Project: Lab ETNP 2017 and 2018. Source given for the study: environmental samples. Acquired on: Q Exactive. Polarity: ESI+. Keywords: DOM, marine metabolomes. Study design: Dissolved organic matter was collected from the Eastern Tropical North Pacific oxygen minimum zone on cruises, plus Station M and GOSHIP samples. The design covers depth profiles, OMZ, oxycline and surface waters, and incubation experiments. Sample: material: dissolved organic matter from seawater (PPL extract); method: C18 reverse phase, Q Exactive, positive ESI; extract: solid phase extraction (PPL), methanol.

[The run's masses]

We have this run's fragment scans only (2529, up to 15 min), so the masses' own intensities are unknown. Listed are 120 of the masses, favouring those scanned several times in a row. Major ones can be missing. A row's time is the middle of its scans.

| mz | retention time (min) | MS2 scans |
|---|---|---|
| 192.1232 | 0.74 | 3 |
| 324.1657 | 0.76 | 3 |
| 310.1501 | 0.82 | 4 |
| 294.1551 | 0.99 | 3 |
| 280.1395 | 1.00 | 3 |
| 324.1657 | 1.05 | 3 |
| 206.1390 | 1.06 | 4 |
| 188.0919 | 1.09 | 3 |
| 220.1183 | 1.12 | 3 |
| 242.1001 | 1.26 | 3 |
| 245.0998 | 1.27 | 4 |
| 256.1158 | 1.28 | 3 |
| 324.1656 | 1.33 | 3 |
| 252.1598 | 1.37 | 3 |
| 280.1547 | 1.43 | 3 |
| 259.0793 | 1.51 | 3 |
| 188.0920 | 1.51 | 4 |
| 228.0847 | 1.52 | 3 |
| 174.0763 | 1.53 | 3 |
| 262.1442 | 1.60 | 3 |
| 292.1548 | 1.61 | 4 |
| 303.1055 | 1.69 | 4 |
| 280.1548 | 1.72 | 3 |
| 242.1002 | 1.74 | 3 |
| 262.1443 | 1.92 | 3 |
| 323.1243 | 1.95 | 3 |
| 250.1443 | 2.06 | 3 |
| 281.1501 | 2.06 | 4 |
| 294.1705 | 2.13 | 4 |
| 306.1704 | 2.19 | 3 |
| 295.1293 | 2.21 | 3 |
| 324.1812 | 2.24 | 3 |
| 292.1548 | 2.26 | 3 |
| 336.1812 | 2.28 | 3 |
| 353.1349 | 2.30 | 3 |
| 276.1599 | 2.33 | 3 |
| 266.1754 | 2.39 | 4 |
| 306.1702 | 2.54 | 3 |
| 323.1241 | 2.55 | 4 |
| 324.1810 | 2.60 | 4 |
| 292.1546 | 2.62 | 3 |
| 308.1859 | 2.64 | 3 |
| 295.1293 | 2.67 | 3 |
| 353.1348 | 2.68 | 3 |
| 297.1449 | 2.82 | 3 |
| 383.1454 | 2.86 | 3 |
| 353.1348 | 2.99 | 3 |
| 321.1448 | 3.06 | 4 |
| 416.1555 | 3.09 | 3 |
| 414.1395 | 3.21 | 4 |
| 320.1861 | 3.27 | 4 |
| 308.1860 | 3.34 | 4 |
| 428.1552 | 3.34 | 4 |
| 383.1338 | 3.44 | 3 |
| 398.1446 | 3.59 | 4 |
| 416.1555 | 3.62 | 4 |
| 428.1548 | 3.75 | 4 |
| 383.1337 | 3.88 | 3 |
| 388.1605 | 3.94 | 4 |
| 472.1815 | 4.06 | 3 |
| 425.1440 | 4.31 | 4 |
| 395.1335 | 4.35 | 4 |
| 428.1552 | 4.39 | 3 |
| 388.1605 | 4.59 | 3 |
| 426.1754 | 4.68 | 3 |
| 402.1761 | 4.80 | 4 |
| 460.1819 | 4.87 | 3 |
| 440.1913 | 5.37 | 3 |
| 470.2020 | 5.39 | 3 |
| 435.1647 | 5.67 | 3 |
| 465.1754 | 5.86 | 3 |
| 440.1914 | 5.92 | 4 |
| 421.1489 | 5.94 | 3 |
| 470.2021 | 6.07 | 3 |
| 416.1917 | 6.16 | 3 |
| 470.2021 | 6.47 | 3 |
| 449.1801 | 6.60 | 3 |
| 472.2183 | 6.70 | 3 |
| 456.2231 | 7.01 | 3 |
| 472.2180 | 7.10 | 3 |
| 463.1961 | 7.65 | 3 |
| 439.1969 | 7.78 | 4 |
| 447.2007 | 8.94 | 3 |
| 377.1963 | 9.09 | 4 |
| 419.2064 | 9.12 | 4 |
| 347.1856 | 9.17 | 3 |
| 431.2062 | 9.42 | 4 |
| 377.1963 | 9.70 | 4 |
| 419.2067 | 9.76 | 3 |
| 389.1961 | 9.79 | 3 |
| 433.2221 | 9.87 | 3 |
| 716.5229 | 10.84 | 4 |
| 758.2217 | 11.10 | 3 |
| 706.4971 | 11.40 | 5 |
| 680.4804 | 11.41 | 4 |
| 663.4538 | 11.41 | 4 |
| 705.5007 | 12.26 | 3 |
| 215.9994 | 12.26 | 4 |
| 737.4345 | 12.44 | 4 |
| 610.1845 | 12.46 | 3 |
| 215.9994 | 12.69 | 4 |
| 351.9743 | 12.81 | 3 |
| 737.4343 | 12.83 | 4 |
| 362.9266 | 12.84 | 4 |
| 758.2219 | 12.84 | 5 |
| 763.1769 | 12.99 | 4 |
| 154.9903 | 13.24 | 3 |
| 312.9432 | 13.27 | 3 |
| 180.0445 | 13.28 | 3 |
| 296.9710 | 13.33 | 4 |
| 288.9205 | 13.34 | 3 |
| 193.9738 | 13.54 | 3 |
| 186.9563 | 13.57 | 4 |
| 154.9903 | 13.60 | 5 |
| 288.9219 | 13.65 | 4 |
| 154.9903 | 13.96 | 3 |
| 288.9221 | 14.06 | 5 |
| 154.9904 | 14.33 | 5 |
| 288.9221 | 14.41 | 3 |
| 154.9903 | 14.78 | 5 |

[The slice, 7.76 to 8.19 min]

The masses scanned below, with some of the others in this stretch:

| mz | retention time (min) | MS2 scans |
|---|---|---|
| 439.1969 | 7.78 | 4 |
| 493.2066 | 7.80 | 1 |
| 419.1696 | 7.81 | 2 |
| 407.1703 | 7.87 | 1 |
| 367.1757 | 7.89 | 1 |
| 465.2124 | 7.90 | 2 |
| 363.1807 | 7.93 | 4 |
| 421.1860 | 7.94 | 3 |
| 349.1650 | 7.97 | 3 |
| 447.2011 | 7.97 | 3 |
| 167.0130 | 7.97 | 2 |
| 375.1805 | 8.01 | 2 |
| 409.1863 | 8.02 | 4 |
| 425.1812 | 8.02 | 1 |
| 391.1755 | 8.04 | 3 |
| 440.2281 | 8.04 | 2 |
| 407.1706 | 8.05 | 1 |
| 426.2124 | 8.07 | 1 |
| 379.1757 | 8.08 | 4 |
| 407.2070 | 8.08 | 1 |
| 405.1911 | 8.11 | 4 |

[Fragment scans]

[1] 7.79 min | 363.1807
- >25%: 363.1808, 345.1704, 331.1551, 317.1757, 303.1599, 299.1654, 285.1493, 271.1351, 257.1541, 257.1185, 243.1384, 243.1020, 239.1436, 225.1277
Likely formula C20H26O6 ([M+H]+, ion C20H27O6+).
Peak formulas, by exact mass:
225.1277 = C16H17O+ (C4H10O5 lost)
239.1436 = C17H19O+ (C3H8O5 lost)
243.1020 = C15H15O3+ (C5H12O3 lost)
243.1384 = C16H19O2+ (C4H8O4 lost)
257.1185 = C16H17O3+ (C4H10O3 lost)
257.1541 = C17H21O2+ (C3H6O4 lost)
285.1493 = C18H21O3+ (C2H6O3 lost)
299.1654 = C19H23O3+ (CH2O2 + H2O lost)
303.1599 = C18H23O4+ (C2H4O2 lost)
317.1757 = C19H25O4+ (CH2O2 lost)
331.1551 = C19H23O5+ (CH4O lost)
345.1704 = C20H25O5+ (H2O lost)
363.1808 = C20H27O6+ precursor

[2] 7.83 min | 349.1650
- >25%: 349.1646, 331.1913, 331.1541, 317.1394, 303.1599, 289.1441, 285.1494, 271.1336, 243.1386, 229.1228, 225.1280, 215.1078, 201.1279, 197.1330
The ion is C19H25O6+.
Peak formulas, by exact mass:
197.1330 = C15H17+ (C4H8O6 lost)
201.1279 = C14H17O+ (C5H8O5 lost)
215.1078 = C14H15O2+ (C5H10O4 lost)
225.1280 = C16H17O+ (C3H8O5 lost)
229.1228 = C15H17O2+ (C4H8O4 lost)
243.1386 = C16H19O2+ (C3H6O4 lost)
271.1336 = C17H19O3+ (C2H6O3 lost)
285.1494 = C18H21O3+ (CH2O2 + H2O lost)
289.1441 = C17H21O4+ (C2H4O2 lost)
303.1599 = C18H23O4+ (CH2O2 lost)
317.1394 = C18H21O5+ (CH4O lost)
331.1541 = C19H23O5+ (H2O lost)
349.1646 = C19H25O6+ precursor

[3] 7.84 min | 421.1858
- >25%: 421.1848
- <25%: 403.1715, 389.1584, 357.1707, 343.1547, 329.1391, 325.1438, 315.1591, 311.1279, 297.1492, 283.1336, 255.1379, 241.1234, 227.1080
Likely formula C22H28O8 ([M+H]+, ion C22H29O8+).
Peak formulas, by exact mass:
227.1080 = C15H15O2+ (C7H14O6 lost)
241.1234 = C16H17O2+ (C6H12O6 lost)
255.1379 = C17H19O2+ (C5H10O6 lost)
283.1336 = C18H19O3+ (C4H10O5 lost)
297.1492 = C19H21O3+ (C3H8O5 lost)
311.1279 = C19H19O4+
315.1591 = C19H23O4+ (C3H6O4 lost)
325.1438 = C20H21O4+
329.1391 = C19H21O5+ (C3H8O3 lost)
343.1547 = C20H23O5+ (C2H6O3 lost)
357.1707 = C21H25O5+ (CH2O2 + H2O lost)
421.1848 = C22H29O8+ precursor

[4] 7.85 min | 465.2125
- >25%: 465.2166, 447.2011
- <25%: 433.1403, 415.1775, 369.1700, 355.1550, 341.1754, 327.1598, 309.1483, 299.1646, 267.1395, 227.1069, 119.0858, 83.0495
Best ion formula, uncertain: C24H33O9+.
Chance of each structure for C24H32O9 [M+H]+:
Renillafoulin A, CC(=O)OC1CCC(C)=CC2OC(=O)C(C)C2(O)C(OC(C)=O)C2C(C)(O)C(=O)C=CC12C: 0.20
CC(=O)OCC1=CC2OC(=O)C(C)C2(O)C(O)C2C(C)C(=O)C=CC2(C)C(OC(C)=O)CC1: 0.04
CC(=O)OC1C(C)C2C(OC(C)=O)C3(O)C(C=C(C)CCC(=O)C2(C)C2OC12)OC(=O)C3C: 0.03
not listed: 0.73
Peak formulas, by exact mass:
83.0495 = C5H7O+
119.0858 = C9H11+
227.1069 = C15H15O2+
299.1646 = C19H23O3+ (C5H10O6 lost)
327.1598 = C20H23O4+ (C4H10O5 lost)
341.1754 = C21H25O4+ (C3H8O5 lost)
355.1550 = C21H23O5+
369.1700 = C22H25O5+
447.2011 = C24H31O8+ (H2O lost)
465.2166 = C24H33O9+ precursor

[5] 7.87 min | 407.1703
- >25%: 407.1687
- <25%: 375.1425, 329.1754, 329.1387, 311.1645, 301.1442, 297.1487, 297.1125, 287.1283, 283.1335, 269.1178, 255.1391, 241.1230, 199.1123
Best ion formula, uncertain: C21H27O8+.
Peak formulas, by exact mass:
199.1123 = C14H15O+
241.1230 = C16H17O2+ (C5H10O6 lost)
255.1391 = C17H19O2+ (C4H8O6 lost)
269.1178 = C17H17O3+ (C4H10O5 lost)
283.1335 = C18H19O3+ (C3H8O5 lost)
287.1283 = C17H19O4+ (C4H8O4 lost)
297.1125 = C18H17O4+
297.1487 = C19H21O3+ (C2H6O5 lost)
301.1442 = C18H21O4+ (C3H6O4 lost)
311.1645 = C20H23O3+ (CH4O5 lost)
329.1387 = C19H21O5+ (C2H6O3 lost)
329.1754 = C20H25O4+ (CH2O4 lost)
407.1687 = C21H27O8+ precursor

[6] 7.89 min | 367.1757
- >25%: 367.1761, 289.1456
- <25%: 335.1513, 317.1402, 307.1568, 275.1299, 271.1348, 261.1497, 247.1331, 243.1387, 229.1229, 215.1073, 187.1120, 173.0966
The ion is C19H27O7+.
Peak formulas, by exact mass:
173.0966 = C12H13O+ (C7H14O6 lost)
187.1120 = C13H15O+ (C6H12O6 lost)
215.1073 = C14H15O2+ (C5H12O5 lost)
229.1229 = C15H17O2+ (C4H10O5 lost)
243.1387 = C16H19O2+ (C3H8O5 lost)
247.1331 = C15H19O3+ (C4H8O4 lost)
261.1497 = C16H21O3+ (C3H6O4 lost)
367.1761 = C19H27O7+ precursor

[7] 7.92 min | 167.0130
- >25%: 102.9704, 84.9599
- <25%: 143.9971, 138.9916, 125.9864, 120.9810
Reads as inorganic or metal-containing ion.

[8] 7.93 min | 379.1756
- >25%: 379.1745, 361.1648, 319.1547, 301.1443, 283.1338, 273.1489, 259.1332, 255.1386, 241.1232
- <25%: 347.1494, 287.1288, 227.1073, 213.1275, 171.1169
Likely formula C20H26O7 ([M+H]+, ion C20H27O7+).
Peak formulas, by exact mass:
171.1169 = C13H15+
213.1275 = C15H17O+ (C5H10O6 lost)
227.1073 = C15H15O2+ (C5H12O5 lost)
241.1232 = C16H17O2+ (C4H10O5 lost)
255.1386 = C17H19O2+ (C3H8O5 lost)
259.1332 = C16H19O3+ (C4H8O4 lost)
273.1489 = C17H21O3+ (C3H6O4 lost)
283.1338 = C18H19O3+
287.1288 = C17H19O4+ (C3H8O3 lost)
301.1443 = C18H21O4+ (C2H6O3 lost)
319.1547 = C18H23O5+ (C2H4O2 lost)
347.1494 = C19H23O6+ (CH4O lost)
361.1648 = C20H25O6+ (H2O lost)
379.1745 = C20H27O7+ precursor

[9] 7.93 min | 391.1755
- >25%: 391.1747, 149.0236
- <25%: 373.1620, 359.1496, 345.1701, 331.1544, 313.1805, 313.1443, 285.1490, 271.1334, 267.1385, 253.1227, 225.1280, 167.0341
The ion is C21H27O7+.
Peak formulas, by exact mass:
149.0236 = C8H5O3+
167.0341 = C8H7O4+
225.1280 = C16H17O+ (C5H10O6 lost)
253.1227 = C17H17O2+ (C4H10O5 lost)
267.1385 = C18H19O2+ (C3H8O5 lost)
271.1334 = C17H19O3+ (C4H8O4 lost)
285.1490 = C18H21O3+ (C3H6O4 lost)
313.1443 = C19H21O4+ (C2H6O3 lost)
313.1805 = C20H25O3+ (CH2O4 lost)
331.1544 = C19H23O5+ (C2H4O2 lost)
345.1701 = C20H25O5+ (CH2O2 lost)
359.1496 = C20H23O6+ (CH4O lost)
391.1747 = C21H27O7+ precursor

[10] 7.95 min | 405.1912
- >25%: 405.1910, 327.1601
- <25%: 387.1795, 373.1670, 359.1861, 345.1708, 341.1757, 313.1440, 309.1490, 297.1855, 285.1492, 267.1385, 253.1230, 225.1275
Likely formula C22H28O7 ([M+H]+, ion C22H29O7+).
Peak formulas, by exact mass:
225.1275 = C16H17O+ (C6H12O6 lost)
253.1230 = C17H17O2+ (C5H12O5 lost)
267.1385 = C18H19O2+ (C4H10O5 lost)
285.1492 = C18H21O3+ (C4H8O4 lost)
297.1855 = C20H25O2+ (C2H4O5 lost)
309.1490 = C20H21O3+
313.1440 = C19H21O4+ (C3H8O3 lost)
327.1601 = C20H23O4+ (C2H6O3 lost)
341.1757 = C21H25O4+ (CH2O2 + H2O lost)
345.1708 = C20H25O5+ (C2H4O2 lost)
359.1861 = C21H27O5+ (CH2O2 lost)
387.1795 = C22H27O6+ (H2O lost)
405.1910 = C22H29O7+ precursor

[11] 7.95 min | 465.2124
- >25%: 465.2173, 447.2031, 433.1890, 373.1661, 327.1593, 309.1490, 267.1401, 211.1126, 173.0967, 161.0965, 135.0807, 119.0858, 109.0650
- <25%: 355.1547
Best ion formula, uncertain: C24H33O9+.
Peak formulas, by exact mass:
109.0650 = C7H9O+
119.0858 = C9H11+
135.0807 = C9H11O+
161.0965 = C11H13O+
173.0967 = C12H13O+
211.1126 = C15H15O+
327.1593 = C20H23O4+ (C4H10O5 lost)
355.1547 = C21H23O5+
373.1661 = C21H25O6+ (C3H8O3 lost)
447.2031 = C24H31O8+ (H2O lost)
465.2173 = C24H33O9+ precursor

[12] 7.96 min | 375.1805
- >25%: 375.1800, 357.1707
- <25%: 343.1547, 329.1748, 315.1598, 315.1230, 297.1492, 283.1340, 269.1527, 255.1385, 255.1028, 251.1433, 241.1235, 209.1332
The ion is C21H27O6+.
Peak formulas, by exact mass:
209.1332 = C16H17+ (C5H10O6 lost)
241.1235 = C16H17O2+ (C5H10O4 lost)
251.1433 = C18H19O+ (C3H8O5 lost)
255.1028 = C16H15O3+ (C5H12O3 lost)
255.1385 = C17H19O2+ (C4H8O4 lost)
283.1340 = C18H19O3+ (C3H8O3 lost)
297.1492 = C19H21O3+ (C2H6O3 lost)
315.1230 = C18H19O5+ (C3H8O lost)
315.1598 = C19H23O4+ (C2H4O2 lost)
329.1748 = C20H25O4+ (CH2O2 lost)
343.1547 = C20H23O5+ (CH4O lost)
357.1707 = C21H25O5+ (H2O lost)
375.1800 = C21H27O6+ precursor

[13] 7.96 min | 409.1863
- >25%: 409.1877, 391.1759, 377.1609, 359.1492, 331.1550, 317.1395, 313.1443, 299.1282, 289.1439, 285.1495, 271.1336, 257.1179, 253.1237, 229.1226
Likely formula C21H28O8 ([M+H]+, ion C21H29O8+).
Peak formulas, by exact mass:
229.1226 = C15H17O2+ (C6H12O6 lost)
257.1179 = C16H17O3+ (C5H12O5 lost)
271.1336 = C17H19O3+ (C4H10O5 lost)
285.1495 = C18H21O3+ (C3H8O5 lost)
289.1439 = C17H21O4+ (C4H8O4 lost)
299.1282 = C18H19O4+
313.1443 = C19H21O4+
317.1395 = C18H21O5+ (C3H8O3 lost)
331.1550 = C19H23O5+ (C2H6O3 lost)
359.1492 = C20H23O6+
377.1609 = C20H25O7+ (CH4O lost)
391.1759 = C21H27O7+ (H2O lost)
409.1877 = C21H29O8+ precursor

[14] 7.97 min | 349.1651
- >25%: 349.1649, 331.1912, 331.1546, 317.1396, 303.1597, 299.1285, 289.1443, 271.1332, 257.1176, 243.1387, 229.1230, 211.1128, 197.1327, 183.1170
The ion is C19H25O6+.
Peak formulas, by exact mass:
183.1170 = C14H15+ (C5H10O6 lost)
197.1327 = C15H17+ (C4H8O6 lost)
211.1128 = C15H15O+ (C4H10O5 lost)
229.1230 = C15H17O2+ (C4H8O4 lost)
243.1387 = C16H19O2+ (C3H6O4 lost)
257.1176 = C16H17O3+ (C3H8O3 lost)
271.1332 = C17H19O3+ (C2H6O3 lost)
289.1443 = C17H21O4+ (C2H4O2 lost)
299.1285 = C18H19O4+
303.1597 = C18H23O4+ (CH2O2 lost)
317.1396 = C18H21O5+ (CH4O lost)
331.1546 = C19H23O5+ (H2O lost)
349.1649 = C19H25O6+ precursor

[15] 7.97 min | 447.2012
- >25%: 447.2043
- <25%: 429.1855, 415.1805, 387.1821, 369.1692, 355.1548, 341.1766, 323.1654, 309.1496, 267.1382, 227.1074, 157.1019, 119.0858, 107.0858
The ion is C24H31O8+.
Peak formulas, by exact mass:
107.0858 = C8H11+
119.0858 = C9H11+
157.1019 = C12H13+
227.1074 = C15H15O2+
267.1382 = C18H19O2+ (C6H12O6 lost)
309.1496 = C20H21O3+ (C4H10O5 lost)
323.1654 = C21H23O3+ (C3H8O5 lost)
355.1548 = C21H23O5+ (C3H8O3 lost)
369.1692 = C22H25O5+ (C2H6O3 lost)
447.2043 = C24H31O8+ precursor

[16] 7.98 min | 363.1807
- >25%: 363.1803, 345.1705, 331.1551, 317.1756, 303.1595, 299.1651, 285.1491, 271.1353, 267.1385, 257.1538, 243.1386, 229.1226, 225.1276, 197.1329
The ion is C20H27O6+.
Peak formulas, by exact mass:
197.1329 = C15H17+ (C5H10O6 lost)
225.1276 = C16H17O+ (C4H10O5 lost)
229.1226 = C15H17O2+ (C5H10O4 lost)
243.1386 = C16H19O2+ (C4H8O4 lost)
257.1538 = C17H21O2+ (C3H6O4 lost)
267.1385 = C18H19O2+
285.1491 = C18H21O3+ (C2H6O3 lost)
299.1651 = C19H23O3+ (CH2O2 + H2O lost)
303.1595 = C18H23O4+ (C2H4O2 lost)
317.1756 = C19H25O4+ (CH2O2 lost)
331.1551 = C19H23O5+ (CH4O lost)
345.1705 = C20H25O5+ (H2O lost)
363.1803 = C20H27O6+ precursor

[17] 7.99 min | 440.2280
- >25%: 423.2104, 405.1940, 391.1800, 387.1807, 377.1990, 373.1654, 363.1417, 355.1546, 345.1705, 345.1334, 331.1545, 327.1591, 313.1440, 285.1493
Likely formula C22H30O8 ([M+NH4]+, ion C22H34NO8+).
Peak formulas, by exact mass:
313.1440 = C19H21O4+
327.1591 = C20H23O4+
331.1545 = C19H23O5+
345.1334 = C19H21O6+
345.1705 = C20H25O5+
355.1546 = C21H23O5+
373.1654 = C21H25O6+
387.1807 = C22H27O6+ (2 H2O + NH3 lost)

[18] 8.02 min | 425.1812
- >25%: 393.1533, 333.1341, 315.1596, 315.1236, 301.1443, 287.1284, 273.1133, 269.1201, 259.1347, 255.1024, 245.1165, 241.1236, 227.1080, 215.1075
The ion is C21H29O9+.
Peak formulas, by exact mass:
215.1075 = C14H15O2+
241.1236 = C16H17O2+ (C5H12O7 lost)
273.1133 = C16H17O4+ (C5H12O5 lost)
287.1284 = C17H19O4+ (C4H10O5 lost)
301.1443 = C18H21O4+ (C3H8O5 lost)
315.1236 = C18H19O5+
315.1596 = C19H23O4+ (C2H6O5 lost)
333.1341 = C18H21O6+ (C3H8O3 lost)

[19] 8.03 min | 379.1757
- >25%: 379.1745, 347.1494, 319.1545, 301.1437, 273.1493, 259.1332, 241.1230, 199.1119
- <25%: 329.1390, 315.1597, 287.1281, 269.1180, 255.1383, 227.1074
Likely formula C20H26O7 ([M+H]+, ion C20H27O7+).
Peak formulas, by exact mass:
199.1119 = C14H15O+ (C6H12O6 lost)
227.1074 = C15H15O2+ (C5H12O5 lost)
241.1230 = C16H17O2+ (C4H10O5 lost)
255.1383 = C17H19O2+ (C3H8O5 lost)
259.1332 = C16H19O3+ (C4H8O4 lost)
269.1180 = C17H17O3+
273.1493 = C17H21O3+ (C3H6O4 lost)
287.1281 = C17H19O4+ (C3H8O3 lost)
301.1437 = C18H21O4+ (C2H6O3 lost)
315.1597 = C19H23O4+ (CH2O2 + H2O lost)
319.1545 = C18H23O5+ (C2H4O2 lost)
329.1390 = C19H21O5+
347.1494 = C19H23O6+ (CH4O lost)
379.1745 = C20H27O7+ precursor

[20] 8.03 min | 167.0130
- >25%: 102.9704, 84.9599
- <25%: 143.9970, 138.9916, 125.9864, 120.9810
Reads as inorganic or metal-containing ion.

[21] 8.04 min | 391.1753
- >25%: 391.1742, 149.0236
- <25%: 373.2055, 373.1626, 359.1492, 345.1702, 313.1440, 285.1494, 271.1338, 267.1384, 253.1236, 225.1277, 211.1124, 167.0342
The ion is C21H27O7+.
Peak formulas, by exact mass:
149.0236 = C8H5O3+
167.0342 = C8H7O4+
211.1124 = C15H15O+ (C6H12O6 lost)
225.1277 = C16H17O+ (C5H10O6 lost)
253.1236 = C17H17O2+ (C4H10O5 lost)
267.1384 = C18H19O2+ (C3H8O5 lost)
271.1338 = C17H19O3+ (C4H8O4 lost)
285.1494 = C18H21O3+ (C3H6O4 lost)
313.1440 = C19H21O4+ (C2H6O3 lost)
345.1702 = C20H25O5+ (CH2O2 lost)
359.1492 = C20H23O6+ (CH4O lost)
391.1742 = C21H27O7+ precursor

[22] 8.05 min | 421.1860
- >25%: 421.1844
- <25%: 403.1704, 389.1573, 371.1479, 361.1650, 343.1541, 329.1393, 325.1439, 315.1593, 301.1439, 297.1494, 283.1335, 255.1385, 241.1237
Likely formula C22H28O8 ([M+H]+, ion C22H29O8+).
Peak formulas, by exact mass:
255.1385 = C17H19O2+ (C5H10O6 lost)
283.1335 = C18H19O3+ (C4H10O5 lost)
297.1494 = C19H21O3+ (C3H8O5 lost)
301.1439 = C18H21O4+ (C4H8O4 lost)
315.1593 = C19H23O4+ (C3H6O4 lost)
325.1439 = C20H21O4+
329.1393 = C19H21O5+ (C3H8O3 lost)
343.1541 = C20H23O5+ (C2H6O3 lost)
361.1650 = C20H25O6+ (C2H4O2 lost)
421.1844 = C22H29O8+ precursor

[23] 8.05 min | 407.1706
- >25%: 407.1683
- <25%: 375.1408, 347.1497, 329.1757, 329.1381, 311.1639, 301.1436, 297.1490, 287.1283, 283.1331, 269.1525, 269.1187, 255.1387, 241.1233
Likely formula C21H26O8 ([M+H]+, ion C21H27O8+).
Peak formulas, by exact mass:
241.1233 = C16H17O2+ (C5H10O6 lost)
255.1387 = C17H19O2+ (C4H8O6 lost)
283.1331 = C18H19O3+ (C3H8O5 lost)
287.1283 = C17H19O4+ (C4H8O4 lost)
297.1490 = C19H21O3+ (C2H6O5 lost)
301.1436 = C18H21O4+ (C3H6O4 lost)
311.1639 = C20H23O3+ (CH4O5 lost)
329.1381 = C19H21O5+ (C2H6O3 lost)
329.1757 = C20H25O4+ (CH2O4 lost)
347.1497 = C19H23O6+ (C2H4O2 lost)
407.1683 = C21H27O8+ precursor

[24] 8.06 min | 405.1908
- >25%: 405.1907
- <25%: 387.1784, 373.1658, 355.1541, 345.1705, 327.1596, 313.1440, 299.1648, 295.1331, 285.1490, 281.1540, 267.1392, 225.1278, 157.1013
Likely formula C22H28O7 ([M+H]+, ion C22H29O7+).
Peak formulas, by exact mass:
157.1013 = C12H13+
225.1278 = C16H17O+ (C6H12O6 lost)
267.1392 = C18H19O2+ (C4H10O5 lost)
281.1540 = C19H21O2+ (C3H8O5 lost)
285.1490 = C18H21O3+ (C4H8O4 lost)
295.1331 = C19H19O3+
299.1648 = C19H23O3+ (C3H6O4 lost)
313.1440 = C19H21O4+ (C3H8O3 lost)
327.1596 = C20H23O4+ (C2H6O3 lost)
345.1705 = C20H25O5+ (C2H4O2 lost)
355.1541 = C21H23O5+
373.1658 = C21H25O6+ (CH4O lost)
405.1907 = C22H29O7+ precursor

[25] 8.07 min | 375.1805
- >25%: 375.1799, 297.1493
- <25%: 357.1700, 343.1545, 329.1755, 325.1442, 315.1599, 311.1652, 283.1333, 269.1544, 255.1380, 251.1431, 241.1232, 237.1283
The ion is C21H27O6+.
Peak formulas, by exact mass:
237.1283 = C17H17O+ (C4H10O5 lost)
241.1232 = C16H17O2+ (C5H10O4 lost)
251.1431 = C18H19O+ (C3H8O5 lost)
255.1380 = C17H19O2+ (C4H8O4 lost)
269.1544 = C18H21O2+ (C3H6O4 lost)
283.1333 = C18H19O3+ (C3H8O3 lost)
297.1493 = C19H21O3+ (C2H6O3 lost)
311.1652 = C20H23O3+ (CH2O2 + H2O lost)
315.1599 = C19H23O4+ (C2H4O2 lost)
325.1442 = C20H21O4+
329.1755 = C20H25O4+ (CH2O2 lost)
343.1545 = C20H23O5+ (CH4O lost)
357.1700 = C21H25O5+ (H2O lost)
375.1799 = C21H27O6+ precursor

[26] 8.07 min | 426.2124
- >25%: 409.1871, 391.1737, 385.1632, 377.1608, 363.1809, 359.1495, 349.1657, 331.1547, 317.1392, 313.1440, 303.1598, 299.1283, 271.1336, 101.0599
Likely formula C21H28O8 ([M+NH4]+, ion C21H32NO8+).
Peak formulas, by exact mass:
101.0599 = C5H9O2+
299.1283 = C18H19O4+
303.1598 = C18H23O4+ (C3H9NO4 lost)
313.1440 = C19H21O4+
317.1392 = C18H21O5+
331.1547 = C19H23O5+
349.1657 = C19H25O6+ (C2H7NO2 lost)
359.1495 = C20H23O6+
363.1809 = C20H27O6+ (CH5NO2 lost)
377.1608 = C20H25O7+
409.1871 = C21H29O8+ (NH3 lost)

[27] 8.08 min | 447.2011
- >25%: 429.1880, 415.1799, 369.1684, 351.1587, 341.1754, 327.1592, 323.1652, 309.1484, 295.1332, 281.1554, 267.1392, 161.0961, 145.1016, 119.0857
Best ion formula, uncertain: C24H31O8+.
Peak formulas, by exact mass:
119.0857 = C9H11+
145.1016 = C11H13+
161.0961 = C11H13O+
267.1392 = C18H19O2+ (C6H12O6 lost)
295.1332 = C19H19O3+ (C5H12O5 lost)
309.1484 = C20H21O3+ (C4H10O5 lost)
323.1652 = C21H23O3+ (C3H8O5 lost)
327.1592 = C20H23O4+ (C4H8O4 lost)
341.1754 = C21H25O4+ (C3H6O4 lost)
351.1587 = C22H23O4+

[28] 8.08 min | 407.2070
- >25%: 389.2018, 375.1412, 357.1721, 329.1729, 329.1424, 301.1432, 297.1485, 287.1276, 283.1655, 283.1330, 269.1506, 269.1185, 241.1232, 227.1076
Likely formula C22H30O7 ([M+H]+, ion C22H31O7+).
Peak formulas, by exact mass:
227.1076 = C15H15O2+ (C7H16O5 lost)
241.1232 = C16H17O2+ (C6H14O5 lost)
287.1276 = C17H19O4+ (C5H12O3 lost)
297.1485 = C19H21O3+
301.1432 = C18H21O4+ (C4H10O3 lost)

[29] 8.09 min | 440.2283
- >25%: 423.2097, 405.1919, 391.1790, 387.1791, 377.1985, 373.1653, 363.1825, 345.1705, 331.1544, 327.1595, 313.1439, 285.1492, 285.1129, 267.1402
Likely formula C22H30O8 ([M+NH4]+, ion C22H34NO8+).
Peak formulas, by exact mass:
313.1439 = C19H21O4+
327.1595 = C20H23O4+
331.1544 = C19H23O5+
345.1705 = C20H25O5+
373.1653 = C21H25O6+
405.1919 = C22H29O7+ (H2O + NH3 lost)

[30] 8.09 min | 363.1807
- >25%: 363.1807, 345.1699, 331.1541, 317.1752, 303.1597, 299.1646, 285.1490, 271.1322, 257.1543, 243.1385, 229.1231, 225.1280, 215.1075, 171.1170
The ion is C20H27O6+.
Peak formulas, by exact mass:
171.1170 = C13H15+ (C7H12O6 lost)
215.1075 = C14H15O2+ (C6H12O4 lost)
225.1280 = C16H17O+ (C4H10O5 lost)
229.1231 = C15H17O2+ (C5H10O4 lost)
243.1385 = C16H19O2+ (C4H8O4 lost)
257.1543 = C17H21O2+ (C3H6O4 lost)
285.1490 = C18H21O3+ (C2H6O3 lost)
299.1646 = C19H23O3+ (CH2O2 + H2O lost)
303.1597 = C18H23O4+ (C2H4O2 lost)
317.1752 = C19H25O4+ (CH2O2 lost)
331.1541 = C19H23O5+ (CH4O lost)
345.1699 = C20H25O5+ (H2O lost)
363.1807 = C20H27O6+ precursor

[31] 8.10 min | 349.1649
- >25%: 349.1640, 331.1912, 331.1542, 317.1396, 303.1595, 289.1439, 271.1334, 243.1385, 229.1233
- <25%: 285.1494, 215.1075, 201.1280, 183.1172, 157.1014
The ion is C19H25O6+.
Peak formulas, by exact mass:
157.1014 = C12H13+ (C7H12O6 lost)
183.1172 = C14H15+ (C5H10O6 lost)
201.1280 = C14H17O+ (C5H8O5 lost)
215.1075 = C14H15O2+ (C5H10O4 lost)
229.1233 = C15H17O2+ (C4H8O4 lost)
243.1385 = C16H19O2+ (C3H6O4 lost)
271.1334 = C17H19O3+ (C2H6O3 lost)
285.1494 = C18H21O3+ (CH2O2 + H2O lost)
289.1439 = C17H21O4+ (C2H4O2 lost)
303.1595 = C18H23O4+ (CH2O2 lost)
317.1396 = C18H21O5+ (CH4O lost)
331.1542 = C19H23O5+ (H2O lost)
349.1640 = C19H25O6+ precursor

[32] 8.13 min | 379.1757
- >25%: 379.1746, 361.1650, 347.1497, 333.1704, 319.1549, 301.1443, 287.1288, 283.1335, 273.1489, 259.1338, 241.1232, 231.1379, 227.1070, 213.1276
Likely formula C20H26O7 ([M+H]+, ion C20H27O7+).
Peak formulas, by exact mass:
213.1276 = C15H17O+ (C5H10O6 lost)
227.1070 = C15H15O2+ (C5H12O5 lost)
231.1379 = C15H19O2+ (C5H8O5 lost)
241.1232 = C16H17O2+ (C4H10O5 lost)
259.1338 = C16H19O3+ (C4H8O4 lost)
273.1489 = C17H21O3+ (C3H6O4 lost)
283.1335 = C18H19O3+
287.1288 = C17H19O4+ (C3H8O3 lost)
301.1443 = C18H21O4+ (C2H6O3 lost)
319.1549 = C18H23O5+ (C2H4O2 lost)
333.1704 = C19H25O5+ (CH2O2 lost)
347.1497 = C19H23O6+ (CH4O lost)
361.1650 = C20H25O6+ (H2O lost)
379.1746 = C20H27O7+ precursor

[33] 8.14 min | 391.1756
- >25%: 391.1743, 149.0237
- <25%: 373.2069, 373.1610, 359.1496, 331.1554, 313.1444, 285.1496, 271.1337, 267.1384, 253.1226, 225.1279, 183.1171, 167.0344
The ion is C21H27O7+.
Peak formulas, by exact mass:
149.0237 = C8H5O3+
167.0344 = C8H7O4+
183.1171 = C14H15+
225.1279 = C16H17O+ (C5H10O6 lost)
253.1226 = C17H17O2+ (C4H10O5 lost)
267.1384 = C18H19O2+ (C3H8O5 lost)
271.1337 = C17H19O3+ (C4H8O4 lost)
285.1496 = C18H21O3+ (C3H6O4 lost)
313.1444 = C19H21O4+ (C2H6O3 lost)
331.1554 = C19H23O5+ (C2H4O2 lost)
359.1496 = C20H23O6+ (CH4O lost)
391.1743 = C21H27O7+ precursor

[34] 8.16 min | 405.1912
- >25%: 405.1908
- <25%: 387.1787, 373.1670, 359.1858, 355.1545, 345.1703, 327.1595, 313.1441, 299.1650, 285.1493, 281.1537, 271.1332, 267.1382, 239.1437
The ion is C22H29O7+.
Peak formulas, by exact mass:
239.1437 = C17H19O+ (C5H10O6 lost)
267.1382 = C18H19O2+ (C4H10O5 lost)
271.1332 = C17H19O3+ (C5H10O4 lost)
281.1537 = C19H21O2+ (C3H8O5 lost)
285.1493 = C18H21O3+ (C4H8O4 lost)
299.1650 = C19H23O3+ (C3H6O4 lost)
313.1441 = C19H21O4+ (C3H8O3 lost)
327.1595 = C20H23O4+ (C2H6O3 lost)
345.1703 = C20H25O5+ (C2H4O2 lost)
355.1545 = C21H23O5+
359.1858 = C21H27O5+ (CH2O2 lost)
405.1908 = C22H29O7+ precursor

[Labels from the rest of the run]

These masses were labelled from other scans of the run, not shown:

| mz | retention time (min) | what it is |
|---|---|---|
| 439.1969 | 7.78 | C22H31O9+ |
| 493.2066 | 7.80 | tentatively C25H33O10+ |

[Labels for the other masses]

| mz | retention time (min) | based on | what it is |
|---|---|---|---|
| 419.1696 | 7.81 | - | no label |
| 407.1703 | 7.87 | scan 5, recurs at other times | tentatively C21H27O8+ (perhaps background, or a peak's tail) |
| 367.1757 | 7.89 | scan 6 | C19H27O7+ |
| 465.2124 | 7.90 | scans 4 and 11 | tentatively C24H33O9+ |
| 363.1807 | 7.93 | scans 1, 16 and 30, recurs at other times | probably C20H26O6 [M+H]+ (perhaps background, or a peak's tail) |
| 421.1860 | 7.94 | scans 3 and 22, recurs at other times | probably C22H28O8 [M+H]+ (perhaps background, or a peak's tail) |
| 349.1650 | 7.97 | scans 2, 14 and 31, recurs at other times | C19H25O6+ (perhaps background, or a peak's tail) |
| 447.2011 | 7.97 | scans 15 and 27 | C24H31O8+ |
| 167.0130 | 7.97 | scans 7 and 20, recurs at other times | probably an inorganic or metal-containing ion (perhaps background, or a peak's tail) |
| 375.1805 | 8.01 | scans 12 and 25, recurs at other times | C21H27O6+ (perhaps background, or a peak's tail) |
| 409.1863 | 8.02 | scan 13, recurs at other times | probably C21H28O8 [M+H]+ (perhaps background, or a peak's tail) |
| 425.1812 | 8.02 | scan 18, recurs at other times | C21H29O9+ (perhaps background, or a peak's tail) |
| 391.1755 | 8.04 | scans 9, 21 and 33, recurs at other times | C21H27O7+ (perhaps background, or a peak's tail) |
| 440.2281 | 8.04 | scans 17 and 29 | probably C22H30O8 [M+NH4]+ |
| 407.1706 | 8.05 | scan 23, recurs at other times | probably C21H26O8 [M+H]+ (perhaps background, or a peak's tail) |
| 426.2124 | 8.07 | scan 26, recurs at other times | probably C21H28O8 [M+NH4]+ (perhaps background, or a peak's tail) |
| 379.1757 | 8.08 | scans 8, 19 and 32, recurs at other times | probably C20H26O7 [M+H]+ (perhaps background, or a peak's tail) |
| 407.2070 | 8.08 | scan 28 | probably C22H30O7 [M+H]+ |
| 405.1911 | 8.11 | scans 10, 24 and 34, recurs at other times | probably C22H28O7 [M+H]+ (perhaps background, or a peak's tail) |